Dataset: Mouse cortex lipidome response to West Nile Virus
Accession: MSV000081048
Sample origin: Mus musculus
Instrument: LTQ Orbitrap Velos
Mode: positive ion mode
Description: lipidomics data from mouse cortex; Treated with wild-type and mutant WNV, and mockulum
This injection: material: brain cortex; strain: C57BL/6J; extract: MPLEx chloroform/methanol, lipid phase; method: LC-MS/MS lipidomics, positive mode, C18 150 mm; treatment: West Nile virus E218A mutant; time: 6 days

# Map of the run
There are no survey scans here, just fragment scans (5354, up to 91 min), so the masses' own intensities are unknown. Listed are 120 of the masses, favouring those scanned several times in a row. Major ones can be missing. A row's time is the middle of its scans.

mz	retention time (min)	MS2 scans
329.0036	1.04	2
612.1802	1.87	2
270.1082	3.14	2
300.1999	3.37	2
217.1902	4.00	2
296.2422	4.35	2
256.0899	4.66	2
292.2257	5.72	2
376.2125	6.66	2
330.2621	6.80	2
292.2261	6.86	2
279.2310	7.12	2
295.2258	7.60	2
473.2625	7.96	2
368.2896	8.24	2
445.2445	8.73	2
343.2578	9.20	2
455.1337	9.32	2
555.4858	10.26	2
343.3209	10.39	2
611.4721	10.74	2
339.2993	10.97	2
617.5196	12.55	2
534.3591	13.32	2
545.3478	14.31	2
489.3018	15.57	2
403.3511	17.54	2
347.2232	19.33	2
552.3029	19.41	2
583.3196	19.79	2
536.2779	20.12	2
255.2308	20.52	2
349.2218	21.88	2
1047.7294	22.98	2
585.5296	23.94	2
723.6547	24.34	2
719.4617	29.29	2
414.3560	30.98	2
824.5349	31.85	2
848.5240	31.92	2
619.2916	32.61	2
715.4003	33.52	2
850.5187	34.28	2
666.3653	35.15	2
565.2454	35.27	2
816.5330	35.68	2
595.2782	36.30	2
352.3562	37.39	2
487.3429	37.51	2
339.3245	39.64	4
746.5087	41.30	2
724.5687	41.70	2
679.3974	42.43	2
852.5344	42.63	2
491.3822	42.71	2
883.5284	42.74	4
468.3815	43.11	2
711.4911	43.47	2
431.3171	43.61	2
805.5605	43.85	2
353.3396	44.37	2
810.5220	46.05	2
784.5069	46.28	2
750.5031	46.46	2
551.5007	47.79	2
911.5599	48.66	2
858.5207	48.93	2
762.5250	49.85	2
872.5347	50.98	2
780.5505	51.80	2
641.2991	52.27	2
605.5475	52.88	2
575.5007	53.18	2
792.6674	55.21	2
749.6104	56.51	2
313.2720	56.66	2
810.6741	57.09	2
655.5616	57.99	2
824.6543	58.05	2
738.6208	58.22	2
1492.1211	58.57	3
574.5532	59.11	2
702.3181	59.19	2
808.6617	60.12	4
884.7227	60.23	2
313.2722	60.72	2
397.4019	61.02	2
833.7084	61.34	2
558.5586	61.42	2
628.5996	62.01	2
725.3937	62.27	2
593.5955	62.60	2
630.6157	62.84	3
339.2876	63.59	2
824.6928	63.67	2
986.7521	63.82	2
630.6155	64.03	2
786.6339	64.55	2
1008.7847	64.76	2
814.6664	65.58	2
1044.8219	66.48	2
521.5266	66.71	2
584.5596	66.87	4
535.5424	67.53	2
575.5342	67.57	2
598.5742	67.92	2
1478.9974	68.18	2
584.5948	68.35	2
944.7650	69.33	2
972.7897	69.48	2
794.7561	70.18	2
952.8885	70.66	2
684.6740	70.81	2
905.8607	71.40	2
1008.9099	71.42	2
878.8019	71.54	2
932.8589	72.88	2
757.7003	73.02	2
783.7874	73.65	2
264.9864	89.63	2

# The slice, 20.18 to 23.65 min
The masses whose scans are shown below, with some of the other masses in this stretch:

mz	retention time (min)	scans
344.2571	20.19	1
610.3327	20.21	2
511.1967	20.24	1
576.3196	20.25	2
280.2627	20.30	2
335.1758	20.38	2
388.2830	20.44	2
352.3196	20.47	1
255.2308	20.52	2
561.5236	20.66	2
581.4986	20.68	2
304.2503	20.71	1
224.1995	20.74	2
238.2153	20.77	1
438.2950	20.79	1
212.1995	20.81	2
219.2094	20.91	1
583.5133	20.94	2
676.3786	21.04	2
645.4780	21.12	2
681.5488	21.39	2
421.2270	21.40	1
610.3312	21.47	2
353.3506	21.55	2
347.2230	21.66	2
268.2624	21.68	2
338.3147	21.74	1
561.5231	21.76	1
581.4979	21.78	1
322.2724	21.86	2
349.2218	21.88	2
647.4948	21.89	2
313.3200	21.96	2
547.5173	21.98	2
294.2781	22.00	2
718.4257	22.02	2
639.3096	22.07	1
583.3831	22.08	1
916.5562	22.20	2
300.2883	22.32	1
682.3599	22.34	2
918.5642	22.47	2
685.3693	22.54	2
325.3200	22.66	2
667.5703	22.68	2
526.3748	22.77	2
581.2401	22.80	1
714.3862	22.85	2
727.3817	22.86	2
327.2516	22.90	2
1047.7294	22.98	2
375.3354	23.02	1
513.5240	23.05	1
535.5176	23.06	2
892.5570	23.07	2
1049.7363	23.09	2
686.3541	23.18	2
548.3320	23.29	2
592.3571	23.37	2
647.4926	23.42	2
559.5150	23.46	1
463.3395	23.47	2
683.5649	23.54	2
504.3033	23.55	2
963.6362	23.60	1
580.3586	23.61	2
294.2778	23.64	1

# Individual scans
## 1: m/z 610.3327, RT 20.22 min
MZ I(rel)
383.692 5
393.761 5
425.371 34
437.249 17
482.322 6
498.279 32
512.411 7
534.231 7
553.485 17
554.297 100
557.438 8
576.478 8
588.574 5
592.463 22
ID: Reads as siloxane background ion. This scan alone may not settle the call. Estimated probability 0.93.

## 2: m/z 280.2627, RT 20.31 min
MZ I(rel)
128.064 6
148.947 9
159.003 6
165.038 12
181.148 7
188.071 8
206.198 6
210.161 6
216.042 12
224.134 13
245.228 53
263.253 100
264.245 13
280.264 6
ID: The ion is C18H34NO+. This scan alone may not settle the call. Much of the strong signal is not assigned to this ion.

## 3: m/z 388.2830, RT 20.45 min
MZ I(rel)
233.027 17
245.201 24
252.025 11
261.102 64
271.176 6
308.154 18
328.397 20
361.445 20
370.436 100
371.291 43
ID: Ion formula probably C24H38NO3+. This scan alone may not settle the call. Much of the strong signal is not assigned to this ion.

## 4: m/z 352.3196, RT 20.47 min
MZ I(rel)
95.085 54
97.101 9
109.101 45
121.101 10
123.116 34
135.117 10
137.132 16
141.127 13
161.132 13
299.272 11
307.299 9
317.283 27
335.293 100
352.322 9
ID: The ion is C22H42NO2+. Estimated probability 0.99.
Fragment ions: 95.085 C7H11+; 97.101 C7H13+; 109.101 C8H13+; 121.101 C9H13+; 123.116 C9H15+; 135.117 C10H15+; 137.132 C10H17+; 141.127 C9H17O+; 161.132 C12H17+; 299.272 C22H35+ loss of 2 H2O + NH3; 307.299 C21H39O+ loss of CH3NO; 317.283 C22H37O+ loss of H2O + NH3; 335.293 C22H39O2+ loss of NH3; 352.322 C22H42NO2+ precursor

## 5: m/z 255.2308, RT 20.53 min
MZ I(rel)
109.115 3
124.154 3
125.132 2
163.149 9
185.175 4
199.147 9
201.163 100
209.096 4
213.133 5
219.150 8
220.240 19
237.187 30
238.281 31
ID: The ion is C16H31O2+. This scan alone may not settle the call. Much of the strong signal is not assigned to this ion.

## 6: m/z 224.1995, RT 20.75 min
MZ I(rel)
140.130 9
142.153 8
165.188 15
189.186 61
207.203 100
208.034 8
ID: Ion formula probably C14H26NO+. This scan alone may not settle the call. Much of the strong signal is not assigned to this ion.

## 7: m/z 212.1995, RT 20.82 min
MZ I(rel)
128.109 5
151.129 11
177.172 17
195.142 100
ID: Ion formula probably C13H26NO+. Much of the strong signal is not assigned to this ion.

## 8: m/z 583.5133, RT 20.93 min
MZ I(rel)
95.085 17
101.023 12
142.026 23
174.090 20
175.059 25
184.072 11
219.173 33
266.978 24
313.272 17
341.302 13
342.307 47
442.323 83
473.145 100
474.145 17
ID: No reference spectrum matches. Formula: undetermined. Low-mass fragments fit 101.023 C4H5O3+, 95.085 C7H11+.

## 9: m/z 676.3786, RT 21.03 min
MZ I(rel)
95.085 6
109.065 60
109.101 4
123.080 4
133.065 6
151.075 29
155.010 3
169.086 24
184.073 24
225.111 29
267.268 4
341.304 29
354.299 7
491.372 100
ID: A weak lead: PS 27:3;O, C33H58NO11P, [M+H]+. Estimated probability 0.84.
Fragment ions: 95.085 C7H11+; 109.065 C7H9O+; 109.101 C8H13+; 123.080 C8H11O+; 133.065 C9H9O+; 151.075 C9H11O2+; 169.086 C9H13O3+; 184.073 C5H15NO4P+; 225.111 C12H17O4+; 267.268 C18H35O+; 341.304 C21H41O3+; 354.299 C21H40NO3+; 491.372 C30H51O5+ loss of C3H8NO6P

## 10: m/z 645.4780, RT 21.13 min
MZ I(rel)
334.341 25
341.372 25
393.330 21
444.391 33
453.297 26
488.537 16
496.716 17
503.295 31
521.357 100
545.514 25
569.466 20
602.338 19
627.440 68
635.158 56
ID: Ion formula probably C36H66N2NaO6+. This scan alone may not settle the call.

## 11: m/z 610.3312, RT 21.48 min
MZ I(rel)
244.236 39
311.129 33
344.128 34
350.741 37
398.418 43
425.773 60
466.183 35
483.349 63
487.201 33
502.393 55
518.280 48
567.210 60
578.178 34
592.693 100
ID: Reads as siloxane background ion. This scan alone may not settle the call. Estimated probability 0.93.

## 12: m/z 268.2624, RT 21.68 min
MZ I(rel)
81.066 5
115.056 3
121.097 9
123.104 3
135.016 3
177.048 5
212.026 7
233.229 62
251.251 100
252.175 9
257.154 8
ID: The ion is C17H34NO+. This scan alone may not settle the call. Much of the strong signal is not assigned to this ion.

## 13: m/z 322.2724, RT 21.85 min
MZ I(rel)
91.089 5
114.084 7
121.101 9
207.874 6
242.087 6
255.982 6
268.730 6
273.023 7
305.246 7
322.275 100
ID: The ion is C20H36NO2+.

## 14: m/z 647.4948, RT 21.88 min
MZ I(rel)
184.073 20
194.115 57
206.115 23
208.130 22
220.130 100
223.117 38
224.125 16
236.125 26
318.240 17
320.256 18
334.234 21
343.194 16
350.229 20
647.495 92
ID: Ion formula probably C36H68N2NaO6+. Estimated probability 0.50.
Fragment ions: 194.115 C9H17NNaO2+; 206.115 C10H17NNaO2+; 208.130 C10H19NNaO2+; 220.130 C11H19NNaO2+; 223.117 C9H19O6+; 224.125 C10H19NNaO3+; 236.125 C11H19NNaO3+; 318.240 C18H33NNaO2+; 320.256 C18H35NNaO2+; 334.234 C18H33NNaO3+; 350.229 C18H33NNaO4+; 647.495 C36H68N2NaO6+ precursor

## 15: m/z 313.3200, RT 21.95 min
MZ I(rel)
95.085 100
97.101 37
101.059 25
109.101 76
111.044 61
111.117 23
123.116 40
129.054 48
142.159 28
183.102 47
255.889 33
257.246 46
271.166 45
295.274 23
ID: Ion formula probably C19H41N2O+. The call may need more than this one scan.

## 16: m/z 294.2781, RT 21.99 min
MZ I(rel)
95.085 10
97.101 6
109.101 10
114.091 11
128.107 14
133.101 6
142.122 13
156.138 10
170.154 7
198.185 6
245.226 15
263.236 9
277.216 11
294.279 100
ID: A weak lead: FA 18:2 amide of methylamine, C19H35NO, [M+H]+. Estimated probability 0.65.
Fragment ions: 95.085 C7H11+ loss of C12H25NO; 97.101 C7H13+ loss of C12H23NO; 109.101 C8H13+ loss of C11H23NO; 114.091 C6H12NO+ loss of C13H24; 128.107 C7H14NO+ loss of C12H22; 133.101 C10H13+; 142.122 C8H16NO+ loss of C11H20; 156.138 C9H18NO+ loss of C10H18; 170.154 C10H20NO+ loss of C9H16; 198.185 C12H24NO+ loss of C7H12; 245.226 C18H29+; 263.236 C18H31O+ loss of CH5N; 294.279 C19H36NO+ precursor

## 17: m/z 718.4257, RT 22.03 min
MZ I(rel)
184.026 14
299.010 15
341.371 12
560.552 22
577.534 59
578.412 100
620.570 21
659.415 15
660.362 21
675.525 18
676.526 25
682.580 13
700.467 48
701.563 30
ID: Ion formula probably C36H65NO11P+. This scan alone may not settle the call.

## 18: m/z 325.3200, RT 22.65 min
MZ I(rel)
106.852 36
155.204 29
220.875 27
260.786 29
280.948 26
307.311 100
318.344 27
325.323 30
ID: Ion formula probably C20H41N2O+.

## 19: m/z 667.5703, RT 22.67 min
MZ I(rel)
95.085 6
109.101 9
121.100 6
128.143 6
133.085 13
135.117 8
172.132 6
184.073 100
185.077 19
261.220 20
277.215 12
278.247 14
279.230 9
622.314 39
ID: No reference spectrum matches. Formula: undetermined. Low-mass fragments fit 135.117 C10H15+, 133.085 C6H13O3+, 128.143 C8H18N+, 121.100 C9H13+, 109.101 C8H13+, 95.085 C7H11+.

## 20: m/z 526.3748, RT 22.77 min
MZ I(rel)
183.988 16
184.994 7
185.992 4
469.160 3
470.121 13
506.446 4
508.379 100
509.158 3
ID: Ion formula probably C26H55NO7P+. The selected precursor is its M+2 isotope peak.

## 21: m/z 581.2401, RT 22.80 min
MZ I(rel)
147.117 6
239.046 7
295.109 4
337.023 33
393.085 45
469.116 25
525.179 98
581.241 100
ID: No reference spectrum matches. Tentative formulas, best first: C29H43O8P2+, score 0.19. Precursor loses C4H8 to 525.179. Low-mass fragments fit 147.117 C11H15+.

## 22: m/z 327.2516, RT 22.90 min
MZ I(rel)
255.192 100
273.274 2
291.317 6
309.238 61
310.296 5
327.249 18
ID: The ion is C19H35O4+. This scan alone may not settle the call. Much of the strong signal is not assigned to this ion.

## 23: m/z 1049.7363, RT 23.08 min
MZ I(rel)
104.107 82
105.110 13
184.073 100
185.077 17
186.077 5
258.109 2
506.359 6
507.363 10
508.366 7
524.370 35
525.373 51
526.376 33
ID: The ion is C52H109N2O14P2+. The selected precursor is its M+2 isotope peak. Estimated probability 0.92.

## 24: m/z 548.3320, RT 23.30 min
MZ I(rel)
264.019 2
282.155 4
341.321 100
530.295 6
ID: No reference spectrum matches. Tentative formulas, best first: C27H51NO8P+, score 0.39.

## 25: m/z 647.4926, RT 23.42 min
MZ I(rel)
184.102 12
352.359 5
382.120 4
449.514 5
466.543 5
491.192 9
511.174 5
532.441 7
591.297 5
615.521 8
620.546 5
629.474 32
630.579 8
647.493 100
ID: Ion formula probably C36H68N2NaO6+. Another ion of the same compound would help confirm this.

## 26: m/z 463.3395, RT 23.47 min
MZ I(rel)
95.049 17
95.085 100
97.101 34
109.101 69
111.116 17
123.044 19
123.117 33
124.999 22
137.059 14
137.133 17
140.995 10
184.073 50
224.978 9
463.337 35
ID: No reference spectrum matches. Formula: undetermined. Low-mass fragments fit 137.133 C10H17+, 123.117 C9H15+, 123.044 C7H7O2+, 111.116 C8H15+, 109.101 C8H13+, 97.101 C7H13+, 95.085 C7H11+, 95.049 C6H7O+.

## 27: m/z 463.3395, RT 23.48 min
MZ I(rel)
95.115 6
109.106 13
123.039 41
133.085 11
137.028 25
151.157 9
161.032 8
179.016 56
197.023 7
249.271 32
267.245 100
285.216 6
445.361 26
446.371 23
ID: Ion formula probably C28H47O5+. Much of the strong signal is not assigned to this ion.

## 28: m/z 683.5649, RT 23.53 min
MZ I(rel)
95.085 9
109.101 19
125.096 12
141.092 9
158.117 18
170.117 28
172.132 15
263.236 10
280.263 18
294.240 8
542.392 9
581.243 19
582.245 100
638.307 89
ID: Reads as siloxane background ion. This scan alone may not settle the call. Estimated probability 0.93.

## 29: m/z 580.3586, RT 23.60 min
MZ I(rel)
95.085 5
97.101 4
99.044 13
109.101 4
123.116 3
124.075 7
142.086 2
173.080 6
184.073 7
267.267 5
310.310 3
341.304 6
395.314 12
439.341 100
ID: The ion is C28H55NO9P+. Estimated probability 0.99. Likely class: Glycerophospholipids.
Fragment ions: 95.085 C7H11+; 99.044 C5H7O2+; 109.101 C8H13+; 124.075 C7H10NO+; 173.080 C8H13O4+; 184.073 C5H15NO4P+; 267.267 C18H35O+; 341.304 C21H41O3+; 395.314 C24H43O4+ loss of C4H12NO5P; 439.341 C26H47O5+ loss of C2H8NO4P

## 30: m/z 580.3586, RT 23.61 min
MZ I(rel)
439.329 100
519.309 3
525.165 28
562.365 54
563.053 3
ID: A weak lead: PE 23:1;O, C28H54NO9P, [M+H]+. This scan alone may not settle the call. Estimated probability 0.70.
Fragment ions: 439.329 C25H45NO5+•

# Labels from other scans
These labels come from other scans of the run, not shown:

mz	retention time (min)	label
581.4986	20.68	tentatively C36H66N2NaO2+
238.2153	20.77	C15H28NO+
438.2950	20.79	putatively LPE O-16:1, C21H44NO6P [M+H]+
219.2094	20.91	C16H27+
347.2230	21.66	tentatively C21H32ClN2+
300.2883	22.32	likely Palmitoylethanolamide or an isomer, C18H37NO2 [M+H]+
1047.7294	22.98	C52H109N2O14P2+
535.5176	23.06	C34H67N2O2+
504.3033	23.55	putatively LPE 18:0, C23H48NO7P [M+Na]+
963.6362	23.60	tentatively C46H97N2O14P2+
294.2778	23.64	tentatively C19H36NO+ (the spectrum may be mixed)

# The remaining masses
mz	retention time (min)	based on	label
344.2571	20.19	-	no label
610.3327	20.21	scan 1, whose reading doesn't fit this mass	no label
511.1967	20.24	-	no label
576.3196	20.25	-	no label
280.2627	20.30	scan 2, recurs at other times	probably C18H34NO+ (the spectrum may be mixed) (perhaps background, or a peak's tail)
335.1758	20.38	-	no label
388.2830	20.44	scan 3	tentatively C24H38NO3+ (the spectrum may be mixed)
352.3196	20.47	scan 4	C22H42NO2+
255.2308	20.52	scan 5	probably C16H31O2+ (the spectrum may be mixed)
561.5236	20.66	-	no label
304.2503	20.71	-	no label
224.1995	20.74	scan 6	tentatively C14H26NO+ (the spectrum may be mixed)
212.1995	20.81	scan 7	tentatively C13H26NO+ (the spectrum may be mixed)
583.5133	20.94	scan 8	no label
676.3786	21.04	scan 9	tentatively PS 27:3;O, C33H58NO11P [M+H]+
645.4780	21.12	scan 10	tentatively C36H66N2NaO6+
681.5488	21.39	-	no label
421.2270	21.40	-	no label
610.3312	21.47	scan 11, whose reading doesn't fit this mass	no label
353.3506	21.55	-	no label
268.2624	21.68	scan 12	probably C17H34NO+ (the spectrum may be mixed)
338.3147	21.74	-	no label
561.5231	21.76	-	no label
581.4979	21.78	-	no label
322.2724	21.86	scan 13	probably C20H36NO2+
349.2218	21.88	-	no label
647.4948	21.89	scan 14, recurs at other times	tentatively C36H68N2NaO6+ (perhaps background, or a peak's tail)
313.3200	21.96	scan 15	tentatively C19H41N2O+
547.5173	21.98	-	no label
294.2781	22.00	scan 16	tentatively FA 18:2 amide of methylamine, C19H35NO [M+H]+
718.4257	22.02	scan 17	tentatively C36H65NO11P+
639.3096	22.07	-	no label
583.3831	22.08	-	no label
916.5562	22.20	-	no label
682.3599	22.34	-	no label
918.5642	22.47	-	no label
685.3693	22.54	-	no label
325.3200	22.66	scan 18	tentatively C20H41N2O+
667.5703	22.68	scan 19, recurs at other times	no label (perhaps background, or a peak's tail)
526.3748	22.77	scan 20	perhaps an isotope peak of C26H55NO7P+
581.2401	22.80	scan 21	no label
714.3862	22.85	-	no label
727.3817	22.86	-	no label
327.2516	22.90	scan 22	probably C19H35O4+ (the spectrum may be mixed)
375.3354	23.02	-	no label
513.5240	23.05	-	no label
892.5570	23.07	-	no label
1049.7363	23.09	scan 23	perhaps an isotope peak of C52H109N2O14P2+
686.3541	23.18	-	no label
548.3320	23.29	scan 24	no label
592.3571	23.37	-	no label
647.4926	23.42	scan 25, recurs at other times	tentatively C36H68N2NaO6+ (perhaps background, or a peak's tail)
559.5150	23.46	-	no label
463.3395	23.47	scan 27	tentatively C28H47O5+ (the spectrum may be mixed)
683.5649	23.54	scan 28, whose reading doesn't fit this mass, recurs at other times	no label (perhaps background, or a peak's tail)
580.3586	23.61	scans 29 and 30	tentatively PE 23:1;O, C28H54NO9P [M+H]+